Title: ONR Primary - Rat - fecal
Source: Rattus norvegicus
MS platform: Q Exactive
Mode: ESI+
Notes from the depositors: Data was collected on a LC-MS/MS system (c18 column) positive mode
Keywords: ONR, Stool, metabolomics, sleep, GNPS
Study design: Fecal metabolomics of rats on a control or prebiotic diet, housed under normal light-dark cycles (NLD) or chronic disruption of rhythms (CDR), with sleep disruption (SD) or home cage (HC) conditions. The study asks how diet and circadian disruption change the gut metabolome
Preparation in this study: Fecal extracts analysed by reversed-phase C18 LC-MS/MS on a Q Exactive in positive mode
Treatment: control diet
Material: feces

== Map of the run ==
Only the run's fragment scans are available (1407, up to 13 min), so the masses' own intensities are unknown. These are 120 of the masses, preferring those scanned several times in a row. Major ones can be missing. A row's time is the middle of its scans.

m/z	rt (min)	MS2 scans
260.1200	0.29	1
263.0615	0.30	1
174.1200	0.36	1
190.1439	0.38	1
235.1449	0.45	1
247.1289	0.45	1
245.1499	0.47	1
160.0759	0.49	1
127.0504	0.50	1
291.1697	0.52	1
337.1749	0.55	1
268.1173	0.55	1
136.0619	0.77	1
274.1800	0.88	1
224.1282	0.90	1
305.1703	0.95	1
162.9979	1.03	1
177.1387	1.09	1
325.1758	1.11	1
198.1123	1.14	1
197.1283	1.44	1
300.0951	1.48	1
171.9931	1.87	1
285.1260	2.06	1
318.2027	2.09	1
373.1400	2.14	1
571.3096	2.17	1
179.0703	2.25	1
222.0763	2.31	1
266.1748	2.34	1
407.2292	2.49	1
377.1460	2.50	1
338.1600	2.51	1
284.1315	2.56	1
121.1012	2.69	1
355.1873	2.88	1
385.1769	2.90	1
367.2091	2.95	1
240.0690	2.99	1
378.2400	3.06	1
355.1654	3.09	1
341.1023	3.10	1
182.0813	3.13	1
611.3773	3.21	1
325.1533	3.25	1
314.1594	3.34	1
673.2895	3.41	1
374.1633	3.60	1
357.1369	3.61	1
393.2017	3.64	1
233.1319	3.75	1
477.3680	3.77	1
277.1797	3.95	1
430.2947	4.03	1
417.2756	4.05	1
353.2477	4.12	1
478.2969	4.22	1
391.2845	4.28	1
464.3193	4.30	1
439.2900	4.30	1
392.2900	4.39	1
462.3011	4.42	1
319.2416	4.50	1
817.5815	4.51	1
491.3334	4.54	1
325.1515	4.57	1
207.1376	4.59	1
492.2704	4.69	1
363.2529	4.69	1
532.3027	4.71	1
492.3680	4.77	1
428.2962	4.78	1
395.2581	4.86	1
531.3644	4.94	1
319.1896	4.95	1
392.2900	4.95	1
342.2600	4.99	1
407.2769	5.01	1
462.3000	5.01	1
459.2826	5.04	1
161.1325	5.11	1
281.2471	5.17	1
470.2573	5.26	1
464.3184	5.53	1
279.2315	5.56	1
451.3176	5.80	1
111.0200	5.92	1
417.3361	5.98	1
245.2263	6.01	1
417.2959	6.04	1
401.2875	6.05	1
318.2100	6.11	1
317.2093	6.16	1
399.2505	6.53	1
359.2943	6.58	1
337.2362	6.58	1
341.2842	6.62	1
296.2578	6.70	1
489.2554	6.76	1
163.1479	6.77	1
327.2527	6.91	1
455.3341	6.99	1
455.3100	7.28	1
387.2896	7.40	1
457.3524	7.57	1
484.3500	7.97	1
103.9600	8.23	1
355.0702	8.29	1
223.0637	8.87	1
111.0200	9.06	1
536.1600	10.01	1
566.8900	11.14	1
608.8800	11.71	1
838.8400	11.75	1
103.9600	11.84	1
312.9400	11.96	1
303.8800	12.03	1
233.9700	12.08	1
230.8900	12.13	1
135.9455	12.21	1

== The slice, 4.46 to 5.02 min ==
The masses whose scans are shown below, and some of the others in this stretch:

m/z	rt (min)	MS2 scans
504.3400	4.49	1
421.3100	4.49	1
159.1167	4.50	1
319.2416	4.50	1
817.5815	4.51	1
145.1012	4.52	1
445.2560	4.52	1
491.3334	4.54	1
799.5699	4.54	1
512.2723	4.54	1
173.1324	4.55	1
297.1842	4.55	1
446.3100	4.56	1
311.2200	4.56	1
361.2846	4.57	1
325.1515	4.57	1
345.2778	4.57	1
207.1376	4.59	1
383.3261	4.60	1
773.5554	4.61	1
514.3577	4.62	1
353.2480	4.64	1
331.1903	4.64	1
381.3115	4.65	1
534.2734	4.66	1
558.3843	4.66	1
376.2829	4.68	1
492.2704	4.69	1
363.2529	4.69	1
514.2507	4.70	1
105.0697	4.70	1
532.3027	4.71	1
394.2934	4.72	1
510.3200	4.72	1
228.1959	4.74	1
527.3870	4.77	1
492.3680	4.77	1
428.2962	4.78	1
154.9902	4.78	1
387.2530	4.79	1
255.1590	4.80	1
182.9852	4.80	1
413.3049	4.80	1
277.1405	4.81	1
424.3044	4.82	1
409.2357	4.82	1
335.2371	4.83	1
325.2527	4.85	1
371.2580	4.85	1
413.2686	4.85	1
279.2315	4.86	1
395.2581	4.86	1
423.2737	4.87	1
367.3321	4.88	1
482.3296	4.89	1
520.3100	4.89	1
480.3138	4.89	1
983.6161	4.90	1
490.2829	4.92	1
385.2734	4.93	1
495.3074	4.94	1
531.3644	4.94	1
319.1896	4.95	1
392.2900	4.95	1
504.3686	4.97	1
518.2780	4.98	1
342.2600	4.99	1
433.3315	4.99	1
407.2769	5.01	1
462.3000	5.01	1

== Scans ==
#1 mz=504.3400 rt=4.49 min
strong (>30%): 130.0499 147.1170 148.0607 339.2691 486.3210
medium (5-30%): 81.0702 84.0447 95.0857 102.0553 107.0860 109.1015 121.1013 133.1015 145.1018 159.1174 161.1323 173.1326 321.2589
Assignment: By mass alone: 173.1326 C13H17+, 161.1323 C12H17+, 159.1174 C12H15+, 147.1170 C11H15+, 145.1018 C11H13+, 133.1015 C10H13+, 130.0499 C5H8NO3+, 121.1013 C9H13+, 109.1015 C8H13+, 107.0860 C8H11+, 102.0553 C4H8NO2+, 95.0857 C7H11+, 84.0447 C4H6NO+, 81.0702 C6H9+. No confident formula. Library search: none.

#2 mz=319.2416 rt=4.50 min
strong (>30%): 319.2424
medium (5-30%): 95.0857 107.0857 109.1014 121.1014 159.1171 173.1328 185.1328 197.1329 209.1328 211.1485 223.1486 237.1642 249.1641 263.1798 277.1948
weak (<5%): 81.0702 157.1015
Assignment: Best ion formula, uncertain: C24H31+. (p = 0.77).
Peak formulas, by exact mass: m/z 81.0702 C6H9+; m/z 95.0857 C7H11+; m/z 107.0857 C8H11+; m/z 109.1014 C8H13+; m/z 121.1014 C9H13+ (loss of C15H18); m/z 157.1015 C12H13+ (loss of C12H18); m/z 159.1171 C12H15+ (loss of C12H16); m/z 173.1328 C13H17+ (loss of C11H14); m/z 185.1328 C14H17+ (loss of C10H14); m/z 197.1329 C15H17+ (loss of C9H14); m/z 209.1328 C16H17+ (loss of C8H14); m/z 211.1485 C16H19+ (loss of C8H12); m/z 223.1486 C17H19+ (loss of C7H12); m/z 237.1642 C18H21+ (loss of C6H10); m/z 249.1641 C19H21+ (loss of C5H10); m/z 263.1798 C20H23+ (loss of C4H8); m/z 277.1948 C21H25+ (loss of C3H6); m/z 319.2424 C24H31+ (precursor)

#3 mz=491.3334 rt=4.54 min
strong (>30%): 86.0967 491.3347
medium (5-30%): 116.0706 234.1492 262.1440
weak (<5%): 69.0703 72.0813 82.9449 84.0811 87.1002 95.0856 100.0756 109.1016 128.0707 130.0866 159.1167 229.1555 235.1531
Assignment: By mass alone: 159.1167 C12H15+, 116.0706 C5H10NO2+, 86.0967 C5H12N+. Commonly read as 86.0967 (leucine or isoleucine immonium), though other structures fit. Ranked ion formulas (unconfirmed): C24H47N2O8+, score 0.16. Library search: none.

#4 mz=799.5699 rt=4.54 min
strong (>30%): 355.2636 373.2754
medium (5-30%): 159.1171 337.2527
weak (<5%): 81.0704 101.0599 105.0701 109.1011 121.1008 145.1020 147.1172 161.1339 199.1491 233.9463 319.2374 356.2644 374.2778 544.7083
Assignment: Best ion formula, uncertain: C48H79O9+. Another ion of the same compound would help confirm this. (p = 0.76).
Peak formulas, by exact mass: m/z 81.0704 C6H9+; m/z 109.1011 C8H13+; m/z 159.1171 C12H15+; m/z 199.1491 C15H19+; m/z 337.2527 C24H33O+; m/z 355.2636 C24H35O2+; m/z 373.2754 C24H37O3+

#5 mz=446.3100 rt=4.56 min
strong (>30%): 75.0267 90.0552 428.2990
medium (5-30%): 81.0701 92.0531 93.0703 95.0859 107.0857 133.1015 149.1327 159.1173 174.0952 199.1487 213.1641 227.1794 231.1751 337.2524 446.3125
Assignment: Best ion formula, uncertain: C27H44NO2S+. (p = 0.72).
Candidates, with the chance of each: CSCCNC(=O)CCC(C)C1CCC2C3C(O)C(O)C4CC(O)CCC4(C)C3CCC12C as [M+H-2H2O]+ 0.17; CSCCNC(=O)CCC(C)C1CCC2C3C(O)CC4CC(=O)CCC4(C)C3CCC12C as [M+H-H2O]+ (in silico) 0.06; not listed 0.77
Peak formulas, by exact mass: m/z 75.0267 C3H7S+; m/z 81.0701 C6H9+; m/z 90.0552 C3H8NO2+; m/z 92.0531 C3H10NS+; m/z 93.0703 C7H9+; m/z 95.0859 C7H11+; m/z 107.0857 C8H11+; m/z 133.1015 C10H13+; m/z 149.1327 C11H17+; m/z 159.1173 C12H15+; m/z 174.0952 C8H16NOS+; m/z 199.1487 C15H19+; m/z 213.1641 C16H21+; m/z 227.1794 C17H23+; m/z 231.1751 C16H23O+; m/z 337.2524 C24H33O+; m/z 428.2990 C27H42NOS+ (loss of H2O); m/z 446.3125 C27H44NO2S+ (precursor)

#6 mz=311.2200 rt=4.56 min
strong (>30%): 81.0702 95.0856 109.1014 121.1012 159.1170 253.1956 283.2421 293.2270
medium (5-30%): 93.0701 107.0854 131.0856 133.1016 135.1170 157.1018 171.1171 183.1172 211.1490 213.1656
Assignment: Best ion formula, uncertain: C18H31O4+. This scan alone may not settle the call. (p = 0.81).
Peak formulas, by exact mass: m/z 81.0702 C6H9+; m/z 93.0701 C7H9+; m/z 95.0856 C7H11+; m/z 107.0854 C8H11+; m/z 109.1014 C8H13+; m/z 121.1012 C9H13+ (loss of C9H18O4); m/z 131.0856 C10H11+; m/z 133.1016 C10H13+ (loss of C8H18O4); m/z 135.1170 C10H15+ (loss of C8H16O4); m/z 157.1018 C12H13+; m/z 159.1170 C12H15+; m/z 171.1171 C13H15+; m/z 211.1490 C16H19+

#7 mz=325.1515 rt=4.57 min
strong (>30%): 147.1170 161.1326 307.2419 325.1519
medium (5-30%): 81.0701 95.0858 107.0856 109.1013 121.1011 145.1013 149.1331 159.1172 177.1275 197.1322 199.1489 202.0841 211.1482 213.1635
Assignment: Best ion formula, uncertain: C17H20F3N2O+. This scan alone may not settle the call. (p = 0.71).
Peak formulas, by exact mass: m/z 81.0701 C6H9+; m/z 95.0858 C7H11+; m/z 107.0856 C8H11+; m/z 109.1013 C8H13+; m/z 121.1011 C9H13+; m/z 145.1013 C11H13+ (loss of C6H7F3N2O); m/z 147.1170 C11H15+ (loss of C6H5F3N2O); m/z 159.1172 C12H15+ (loss of C5H5F3N2O); m/z 161.1326 C12H17+ (loss of C5H3F3N2O); m/z 177.1275 C12H17O+ (loss of C5H3F3N2); m/z 197.1322 C15H17+ (loss of C2H3F3N2O); m/z 202.0841 C10H11F3N+ (loss of C7H9NO); m/z 211.1482 C16H19+ (loss of CHF3N2O); m/z 325.1519 C17H20F3N2O+ (precursor)

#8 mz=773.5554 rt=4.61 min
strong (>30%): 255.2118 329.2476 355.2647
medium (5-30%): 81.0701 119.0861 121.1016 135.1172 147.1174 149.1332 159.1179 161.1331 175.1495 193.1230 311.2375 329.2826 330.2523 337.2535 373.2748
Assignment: By mass alone: 161.1331 C12H17+, 159.1179 C12H15+, 149.1332 C11H17+, 147.1174 C11H15+, 135.1172 C10H15+, 121.1016 C9H13+, 119.0861 C9H11+, 81.0701 C6H9+. No confident formula. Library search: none.

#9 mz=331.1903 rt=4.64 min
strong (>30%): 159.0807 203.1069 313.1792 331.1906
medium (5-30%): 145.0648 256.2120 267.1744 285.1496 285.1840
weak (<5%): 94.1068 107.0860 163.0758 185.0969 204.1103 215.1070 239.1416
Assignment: Likely 15-Hydroxy-7-oxodehydroabietic acid, CC(C)(O)c1ccc2c(c1)C(=O)CC1C(C)(C(=O)O)CCCC21C or a close isomer (C20H26O4, [M+H]+). (p = 0.74). Class: Prenol lipids.
Candidates for C20H26O4 [M+H]+, with the chance of each: 15-Hydroxy-7-oxodehydroabietic acid, CC(C)(O)c1ccc2c(c1)C(=O)CC1C(C)(C(=O)O)CCCC21C 0.46; CC(CO)c1ccc2c(c1)C(=O)CC1C(C)(C(=O)O)CCCC21C (in silico) 0.03; not listed 0.51
Peak formulas, by exact mass: m/z 107.0860 C8H11+; m/z 145.0648 C10H9O+ (loss of C10H18O3); m/z 159.0807 C11H11O+ (loss of C9H16O3); m/z 163.0758 C10H11O2+ (loss of C10H16O2); m/z 185.0969 C13H13O+ (loss of C7H14O3); m/z 203.1069 C13H15O2+ (loss of C7H12O2); m/z 215.1070 C14H15O2+ (loss of C6H12O2); m/z 267.1744 C19H23O+ (loss of CH2O2 + H2O); m/z 285.1496 C18H21O3+ (loss of C2H6O); m/z 285.1840 C19H25O2+ (loss of CH2O2); m/z 313.1792 C20H25O3+ (loss of H2O); m/z 331.1906 C20H27O4+ (precursor)

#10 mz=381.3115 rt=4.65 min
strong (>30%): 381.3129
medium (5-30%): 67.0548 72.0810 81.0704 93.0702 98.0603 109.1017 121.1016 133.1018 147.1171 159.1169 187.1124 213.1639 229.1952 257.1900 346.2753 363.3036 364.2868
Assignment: Best ion formula, uncertain: C22H41N2O3+. (p = 0.78).
Peak formulas, by exact mass: m/z 67.0548 C5H7+; m/z 72.0810 C4H10N+; m/z 81.0704 C6H9+; m/z 93.0702 C7H9+; m/z 98.0603 C5H8NO+; m/z 109.1017 C8H13+; m/z 121.1016 C9H13+; m/z 133.1018 C10H13+; m/z 147.1171 C11H15+; m/z 159.1169 C12H15+; m/z 187.1124 C13H15O+; m/z 346.2753 C22H36NO2+ (loss of H2O + NH3); m/z 364.2868 C22H38NO3+ (loss of NH3); m/z 381.3129 C22H41N2O3+ (precursor)

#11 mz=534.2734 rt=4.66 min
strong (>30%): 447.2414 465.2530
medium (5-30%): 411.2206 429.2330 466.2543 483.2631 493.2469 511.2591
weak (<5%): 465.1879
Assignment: Ranked ion formulas (unconfirmed): C25H44NO9S+, score 0.23. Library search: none.

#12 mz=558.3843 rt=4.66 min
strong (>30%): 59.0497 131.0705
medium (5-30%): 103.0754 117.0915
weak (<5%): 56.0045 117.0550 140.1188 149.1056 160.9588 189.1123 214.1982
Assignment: Best ion formula, uncertain: C26H56NO11+. This spectrum alone may not be enough to confirm it. (p = 0.59).
Peak formulas, by exact mass: m/z 59.0497 C3H7O+; m/z 103.0754 C5H11O2+; m/z 117.0550 C5H9O3+; m/z 117.0915 C6H13O2+; m/z 131.0705 C6H11O3+

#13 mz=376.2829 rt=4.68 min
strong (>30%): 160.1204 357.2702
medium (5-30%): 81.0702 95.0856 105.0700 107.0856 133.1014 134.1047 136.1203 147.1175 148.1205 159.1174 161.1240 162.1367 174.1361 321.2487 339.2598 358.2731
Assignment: Best ion formula, uncertain: C23H38NO3+. Some main peaks are unassigned, so the spectrum may be mixed.

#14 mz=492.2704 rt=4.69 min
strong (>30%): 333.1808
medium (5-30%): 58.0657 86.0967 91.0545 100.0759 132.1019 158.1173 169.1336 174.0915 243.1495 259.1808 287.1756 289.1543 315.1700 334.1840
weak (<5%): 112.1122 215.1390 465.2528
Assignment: Best ion formula, uncertain: C25H38N3O7+. (p = 0.52).
Peak formulas, by exact mass: m/z 58.0657 C3H8N+; m/z 86.0967 C5H12N+; m/z 91.0545 C7H7+; m/z 100.0759 C5H10NO+; m/z 132.1019 C6H14NO2+; m/z 158.1173 C8H16NO2+; m/z 169.1336 C9H17N2O+; m/z 174.0915 C11H12NO+; m/z 215.1390 C10H19N2O3+; m/z 243.1495 C15H19N2O+; m/z 259.1808 C16H23N2O+; m/z 287.1756 C17H23N2O2+; m/z 289.1543 C16H21N2O3+; m/z 315.1700 C18H23N2O3+ (loss of C7H15NO4); m/z 333.1808 C18H25N2O4+ (loss of C7H13NO3)

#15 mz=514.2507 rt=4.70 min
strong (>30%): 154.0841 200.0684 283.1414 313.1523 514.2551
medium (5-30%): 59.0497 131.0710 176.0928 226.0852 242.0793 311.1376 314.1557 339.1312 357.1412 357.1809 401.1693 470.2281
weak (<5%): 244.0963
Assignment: Best ion formula, uncertain: C25H37N3NaO7+. Another ion of the same compound would help confirm this. (p = 0.68).
Peak formulas, by exact mass: m/z 59.0497 C3H7O+; m/z 131.0710 C6H11O3+; m/z 154.0841 C6H13NNaO2+; m/z 176.0928 C7H14NO4+; m/z 200.0684 C10H11NNaO2+; m/z 242.0793 C12H13NNaO3+; m/z 283.1414 C15H20N2NaO2+; m/z 313.1523 C16H22N2NaO3+; m/z 339.1312 C17H20N2NaO4+ (loss of C8H17NO3); m/z 357.1412 C17H22N2NaO5+ (loss of C8H15NO2); m/z 514.2551 C25H37N3NaO7+ (precursor)

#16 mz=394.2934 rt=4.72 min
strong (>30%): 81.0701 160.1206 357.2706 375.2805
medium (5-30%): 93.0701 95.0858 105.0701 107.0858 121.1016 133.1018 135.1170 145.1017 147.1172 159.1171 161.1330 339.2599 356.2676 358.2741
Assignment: By mass alone: 161.1330 C12H17+, 159.1171 C12H15+, 147.1172 C11H15+, 145.1017 C11H13+, 135.1170 C10H15+, 133.1018 C10H13+, 121.1016 C9H13+, 107.0858 C8H11+, 105.0701 C8H9+, 95.0858 C7H11+, 93.0701 C7H9+, 81.0701 C6H9+. No confident formula. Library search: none.

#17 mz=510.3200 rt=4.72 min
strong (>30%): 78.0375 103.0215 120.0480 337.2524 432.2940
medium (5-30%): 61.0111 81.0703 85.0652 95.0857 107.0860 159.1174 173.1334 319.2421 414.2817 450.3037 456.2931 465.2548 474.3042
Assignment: By mass alone: 173.1334 C13H17+, 159.1174 C12H15+, 107.0860 C8H11+, 95.0857 C7H11+, 85.0652 C5H9O+, 81.0703 C6H9+. No confident formula. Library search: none.

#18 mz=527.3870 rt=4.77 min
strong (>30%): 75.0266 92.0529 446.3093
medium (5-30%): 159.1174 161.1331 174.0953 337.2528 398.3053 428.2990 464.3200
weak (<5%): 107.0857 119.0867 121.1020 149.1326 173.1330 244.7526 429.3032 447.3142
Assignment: Best ion formula, uncertain: C29H55N2O4S+. This scan alone may not settle the call. (p = 0.74).
Peak formulas, by exact mass: m/z 75.0266 C3H7S+; m/z 92.0529 C3H10NS+; m/z 159.1174 C12H15+; m/z 161.1331 C12H17+; m/z 173.1330 C13H17+; m/z 174.0953 C8H16NOS+; m/z 337.2528 C16H37N2O3S+ (loss of C13H18O); m/z 398.3053 C26H40NO2+; m/z 428.2990 C27H42NOS+; m/z 446.3093 C27H44NO2S+; m/z 464.3200 C27H46NO3S+

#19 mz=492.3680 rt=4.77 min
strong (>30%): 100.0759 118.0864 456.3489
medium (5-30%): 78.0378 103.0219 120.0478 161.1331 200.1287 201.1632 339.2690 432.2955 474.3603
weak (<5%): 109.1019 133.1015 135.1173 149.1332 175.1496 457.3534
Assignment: Tentatively Val-UDCA, CC(C)C(NC(=O)CCC(C)C1CCC2C3C(O)CC4CC(O)CCC4(C)C3CCC12C)C(=O)O or a related isomer (C29H49NO5, [M+H]+). (p = 0.58). Class: Steroids and steroid derivatives.
Peak formulas, by exact mass: m/z 100.0759 C5H10NO+; m/z 109.1019 C8H13+; m/z 118.0864 C5H12NO2+; m/z 133.1015 C10H13+; m/z 135.1173 C10H15+; m/z 149.1332 C11H17+; m/z 161.1331 C12H17+; m/z 200.1287 C10H18NO3+; m/z 201.1632 C15H21+; m/z 456.3489 C29H46NO3+ (loss of 2 H2O); m/z 474.3603 C29H48NO4+ (loss of H2O)

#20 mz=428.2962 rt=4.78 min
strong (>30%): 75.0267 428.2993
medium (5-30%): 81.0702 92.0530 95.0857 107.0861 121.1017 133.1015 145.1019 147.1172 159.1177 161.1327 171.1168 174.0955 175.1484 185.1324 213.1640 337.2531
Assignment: Ranked ion formulas (unconfirmed): C27H42NOS+, score 0.73. If right, neutral C27H41NOS, [M+H]+. Assuming C27H42NOS+: fragment formulas: 337.2531 C24H33O+, 213.1640 C16H21+, 185.1324 C14H17+, 175.1484 C13H19+, 174.0955 C8H16NOS+, 171.1168 C13H15+, 161.1327 C12H17+, 159.1177 C12H15+, 147.1172 C11H15+, 145.1019 C11H13+, 133.1015 C10H13+, 121.1017 C9H13+, 107.0861 C8H11+, 95.0857 C7H11+, 92.0530 C3H10NS+, 81.0702 C6H9+, 75.0267 C3H7S+. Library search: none.

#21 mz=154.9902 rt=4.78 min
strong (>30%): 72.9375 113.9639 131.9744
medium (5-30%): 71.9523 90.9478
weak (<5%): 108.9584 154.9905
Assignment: Likely inorganic or metal-containing ion. (p = 0.80)

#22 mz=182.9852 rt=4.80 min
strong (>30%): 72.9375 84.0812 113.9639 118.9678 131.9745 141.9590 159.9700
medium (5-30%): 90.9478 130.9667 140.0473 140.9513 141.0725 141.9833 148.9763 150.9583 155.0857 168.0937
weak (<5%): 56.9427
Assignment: Likely inorganic or metal-containing ion. (p = 0.80)

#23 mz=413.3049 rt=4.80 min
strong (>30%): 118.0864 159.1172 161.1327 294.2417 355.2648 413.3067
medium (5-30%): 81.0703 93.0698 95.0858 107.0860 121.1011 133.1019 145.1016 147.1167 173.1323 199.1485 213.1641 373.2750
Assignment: The ion is C27H41O3+. (p = 0.98).
Peak formulas, by exact mass: m/z 81.0703 C6H9+; m/z 93.0698 C7H9+; m/z 95.0858 C7H11+; m/z 107.0860 C8H11+; m/z 121.1011 C9H13+; m/z 133.1019 C10H13+; m/z 145.1016 C11H13+; m/z 147.1167 C11H15+; m/z 159.1172 C12H15+; m/z 161.1327 C12H17+; m/z 173.1323 C13H17+; m/z 199.1485 C15H19+; m/z 213.1641 C16H21+; m/z 355.2648 C24H35O2+ (loss of C3H6O); m/z 373.2750 C24H37O3+ (loss of C3H4); m/z 413.3067 C27H41O3+ (precursor)

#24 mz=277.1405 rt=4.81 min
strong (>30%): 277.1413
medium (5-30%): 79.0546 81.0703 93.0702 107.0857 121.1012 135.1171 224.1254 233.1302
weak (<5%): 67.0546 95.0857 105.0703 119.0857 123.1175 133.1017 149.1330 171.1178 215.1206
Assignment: Ion C14H22NaO4+, likely [M+Na]+ of C14H22O4; structure open. This scan alone may not settle the call. (p = 0.84).
Peak formulas, by exact mass: m/z 67.0546 C5H7+; m/z 79.0546 C6H7+ (loss of C8H15NaO4); m/z 81.0703 C6H9+ (loss of C8H13NaO4); m/z 93.0702 C7H9+ (loss of C7H13NaO4); m/z 95.0857 C7H11+ (loss of C7H11NaO4); m/z 105.0703 C8H9+ (loss of C6H13NaO4); m/z 107.0857 C8H11+ (loss of C6H11NaO4); m/z 119.0857 C9H11+ (loss of C5H11NaO4); m/z 121.1012 C9H13+ (loss of C5H9NaO4); m/z 123.1175 C9H15+ (loss of C5H7NaO4); m/z 133.1017 C10H13+ (loss of C4H9NaO4); m/z 135.1171 C10H15+ (loss of C4H7NaO4); m/z 149.1330 C11H17+ (loss of C3H5NaO4); m/z 171.1178 C13H15+; m/z 277.1413 C14H22NaO4+ (precursor)

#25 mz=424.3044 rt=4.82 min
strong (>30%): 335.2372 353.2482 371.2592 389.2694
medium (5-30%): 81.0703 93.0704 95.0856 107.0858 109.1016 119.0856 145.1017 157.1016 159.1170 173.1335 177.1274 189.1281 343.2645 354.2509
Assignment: Likely CC(CCC(=O)O)C1CCC2C3C(=O)C(O)C4CC(O)CCC4(C)C3CCC12C or a close isomer (C24H38O5, [M+NH4]+). (p = 0.74). Class: Steroids and steroid derivatives.
Candidates for C24H38O5 [M+NH4]+, with the chance of each: CC(CCC(=O)O)C1CCC2C3C(=O)C(O)C4CC(O)CCC4(C)C3CCC12C 0.11; not listed 0.89
Peak formulas, by exact mass: m/z 81.0703 C6H9+; m/z 93.0704 C7H9+; m/z 95.0856 C7H11+; m/z 107.0858 C8H11+; m/z 109.1016 C8H13+; m/z 119.0856 C9H11+; m/z 145.1017 C11H13+; m/z 157.1016 C12H13+; m/z 159.1170 C12H15+; m/z 173.1335 C13H17+; m/z 177.1274 C12H17O+; m/z 189.1281 C13H17O+; m/z 335.2372 C24H31O+; m/z 343.2645 C23H35O2+; m/z 353.2482 C24H33O2+; m/z 371.2592 C24H35O3+ (loss of 2 H2O + NH3); m/z 389.2694 C24H37O4+ (loss of H2O + NH3)

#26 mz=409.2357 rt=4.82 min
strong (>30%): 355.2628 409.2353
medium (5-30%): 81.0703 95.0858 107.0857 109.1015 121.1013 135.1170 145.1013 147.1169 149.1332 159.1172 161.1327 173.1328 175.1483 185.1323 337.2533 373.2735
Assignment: Best ion formula, uncertain: C24H34NaO4+. (p = 0.60).
Peak formulas, by exact mass: m/z 81.0703 C6H9+; m/z 95.0858 C7H11+; m/z 107.0857 C8H11+; m/z 109.1015 C8H13+; m/z 121.1013 C9H13+; m/z 135.1170 C10H15+; m/z 145.1013 C11H13+; m/z 147.1169 C11H15+; m/z 149.1332 C11H17+; m/z 159.1172 C12H15+; m/z 161.1327 C12H17+; m/z 173.1328 C13H17+; m/z 175.1483 C13H19+; m/z 185.1323 C14H17+; m/z 409.2353 C24H34NaO4+ (precursor)

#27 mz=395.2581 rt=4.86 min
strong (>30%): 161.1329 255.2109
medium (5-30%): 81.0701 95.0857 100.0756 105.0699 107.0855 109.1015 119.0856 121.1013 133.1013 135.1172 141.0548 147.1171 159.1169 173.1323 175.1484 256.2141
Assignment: By mass alone: 173.1323 C13H17+, 161.1329 C12H17+, 159.1169 C12H15+, 147.1171 C11H15+, 135.1172 C10H15+, 133.1013 C10H13+, 121.1013 C9H13+, 119.0856 C9H11+, 109.1015 C8H13+, 107.0855 C8H11+, 105.0699 C8H9+, 95.0857 C7H11+, 81.0701 C6H9+. No confident formula. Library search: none.

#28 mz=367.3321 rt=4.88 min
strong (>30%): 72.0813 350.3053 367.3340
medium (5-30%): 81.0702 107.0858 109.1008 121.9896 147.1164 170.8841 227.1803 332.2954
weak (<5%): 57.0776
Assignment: A weak lead: FA 18:2;O amide of putrescine, C22H42N2O2, [M+H]+. (p = 0.84).
Peak formulas, by exact mass: m/z 72.0813 C4H10N+; m/z 81.0702 C6H9+; m/z 107.0858 C8H11+; m/z 109.1008 C8H13+; m/z 147.1164 C11H15+; m/z 332.2954 C22H38NO+ (loss of H2O + NH3); m/z 350.3053 C22H40NO2+ (loss of NH3); m/z 367.3340 C22H43N2O2+ (precursor)

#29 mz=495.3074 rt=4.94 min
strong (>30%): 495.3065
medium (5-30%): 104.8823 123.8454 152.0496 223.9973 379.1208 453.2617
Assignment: The ion is C29H44NaO5+. Another ion of the same compound would help confirm this.

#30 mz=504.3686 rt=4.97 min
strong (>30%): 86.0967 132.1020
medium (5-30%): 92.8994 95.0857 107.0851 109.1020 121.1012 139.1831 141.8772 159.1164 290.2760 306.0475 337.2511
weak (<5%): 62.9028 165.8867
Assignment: The ion is C30H50NO5+. This scan alone may not settle the call. (p = 0.94).
Peak formulas, by exact mass: m/z 86.0967 C5H12N+; m/z 95.0857 C7H11+; m/z 107.0851 C8H11+; m/z 109.1020 C8H13+; m/z 121.1012 C9H13+; m/z 132.1020 C6H14NO2+; m/z 159.1164 C12H15+

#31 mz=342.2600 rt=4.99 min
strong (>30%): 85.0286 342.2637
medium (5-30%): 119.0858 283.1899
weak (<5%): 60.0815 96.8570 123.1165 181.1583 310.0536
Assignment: By mass alone: 119.0858 C9H11+, 85.0286 C4H5O2+. Commonly read as 85.0286 (the acylcarnitine marker), though other structures fit. No confident formula. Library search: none.

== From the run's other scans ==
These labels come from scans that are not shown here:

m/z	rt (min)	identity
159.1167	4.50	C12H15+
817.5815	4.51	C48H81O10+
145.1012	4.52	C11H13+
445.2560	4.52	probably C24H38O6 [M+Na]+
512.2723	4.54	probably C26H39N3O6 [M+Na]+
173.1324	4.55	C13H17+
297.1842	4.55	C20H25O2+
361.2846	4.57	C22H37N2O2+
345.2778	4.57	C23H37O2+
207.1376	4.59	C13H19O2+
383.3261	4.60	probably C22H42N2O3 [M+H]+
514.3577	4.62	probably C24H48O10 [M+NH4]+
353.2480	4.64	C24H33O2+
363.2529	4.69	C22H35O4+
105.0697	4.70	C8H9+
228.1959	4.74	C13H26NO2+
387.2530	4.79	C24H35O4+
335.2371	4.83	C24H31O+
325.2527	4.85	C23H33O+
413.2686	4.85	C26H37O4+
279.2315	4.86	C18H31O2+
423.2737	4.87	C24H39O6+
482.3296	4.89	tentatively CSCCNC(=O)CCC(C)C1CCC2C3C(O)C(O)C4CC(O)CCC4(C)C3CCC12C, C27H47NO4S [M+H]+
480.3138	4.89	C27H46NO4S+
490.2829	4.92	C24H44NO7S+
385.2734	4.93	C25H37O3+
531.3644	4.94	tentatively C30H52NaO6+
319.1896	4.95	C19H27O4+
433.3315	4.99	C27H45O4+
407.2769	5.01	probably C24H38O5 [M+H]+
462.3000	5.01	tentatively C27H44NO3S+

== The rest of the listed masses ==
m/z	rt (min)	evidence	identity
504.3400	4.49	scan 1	unknown
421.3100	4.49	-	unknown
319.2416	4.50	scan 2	tentatively C24H31+
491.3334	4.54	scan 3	unknown
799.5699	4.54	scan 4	tentatively C48H79O9+
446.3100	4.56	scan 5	tentatively C27H44NO2S+
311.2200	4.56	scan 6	tentatively C18H31O4+
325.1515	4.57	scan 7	tentatively C17H20F3N2O+
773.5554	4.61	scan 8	unknown
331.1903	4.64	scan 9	likely 15-Hydroxy-7-oxodehydroabietic acid or an isomer, C20H26O4 [M+H]+
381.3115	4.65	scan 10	tentatively C22H41N2O3+
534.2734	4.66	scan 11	unknown
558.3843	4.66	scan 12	tentatively C26H56NO11+
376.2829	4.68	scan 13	tentatively C23H38NO3+ (the spectrum may be mixed)
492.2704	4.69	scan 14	tentatively C25H38N3O7+
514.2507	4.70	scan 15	tentatively C25H37N3NaO7+
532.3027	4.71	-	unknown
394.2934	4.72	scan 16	unknown
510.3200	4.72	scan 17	unknown
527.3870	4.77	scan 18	tentatively C29H55N2O4S+
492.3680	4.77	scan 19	tentatively Val-UDCA or an isomer, C29H49NO5 [M+H]+
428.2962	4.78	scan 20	unknown
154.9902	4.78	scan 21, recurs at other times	probably an inorganic or metal-containing ion (perhaps background, or a peak's tail)
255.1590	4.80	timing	probably [M+H]+ of the molecule that gives 277.1405 (C14H22O4)
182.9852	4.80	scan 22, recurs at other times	probably an inorganic or metal-containing ion (perhaps background, or a peak's tail)
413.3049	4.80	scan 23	C27H41O3+
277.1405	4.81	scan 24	probably C14H22O4 [M+Na]+
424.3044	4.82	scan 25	likely CC(CCC(=O)O)C1CCC2C3C(=O)C(O)C4CC(O)CCC4(C)C3CCC12C or an isomer, C24H38O5 [M+NH4]+
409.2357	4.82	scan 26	tentatively C24H34NaO4+
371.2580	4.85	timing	probably [M+H-2H2O]+ of the molecule that gives 424.3044 (C24H38O5)
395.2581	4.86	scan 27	unknown
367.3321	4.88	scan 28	tentatively FA 18:2;O amide of putrescine, C22H42N2O2 [M+H]+
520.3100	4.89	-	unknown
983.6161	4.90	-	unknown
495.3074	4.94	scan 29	probably C29H44NaO5+
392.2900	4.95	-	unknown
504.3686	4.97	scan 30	probably C30H50NO5+
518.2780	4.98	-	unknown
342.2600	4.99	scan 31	unknown

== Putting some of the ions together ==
- At 4.81 min, 2 masses probably come from one molecule, C14H22O4: 277.1405 [M+Na]+ and 255.1590 [M+H]+.
- At 4.82 min, 2 masses probably come from one molecule, likely CC(CCC(=O)O)C1CCC2C3C(=O)C(O)C4CC(O)CCC4(C)C3CCC12C or an isomer (C24H38O5): 424.3044 [M+NH4]+ and 371.2580 [M+H-2H2O]+.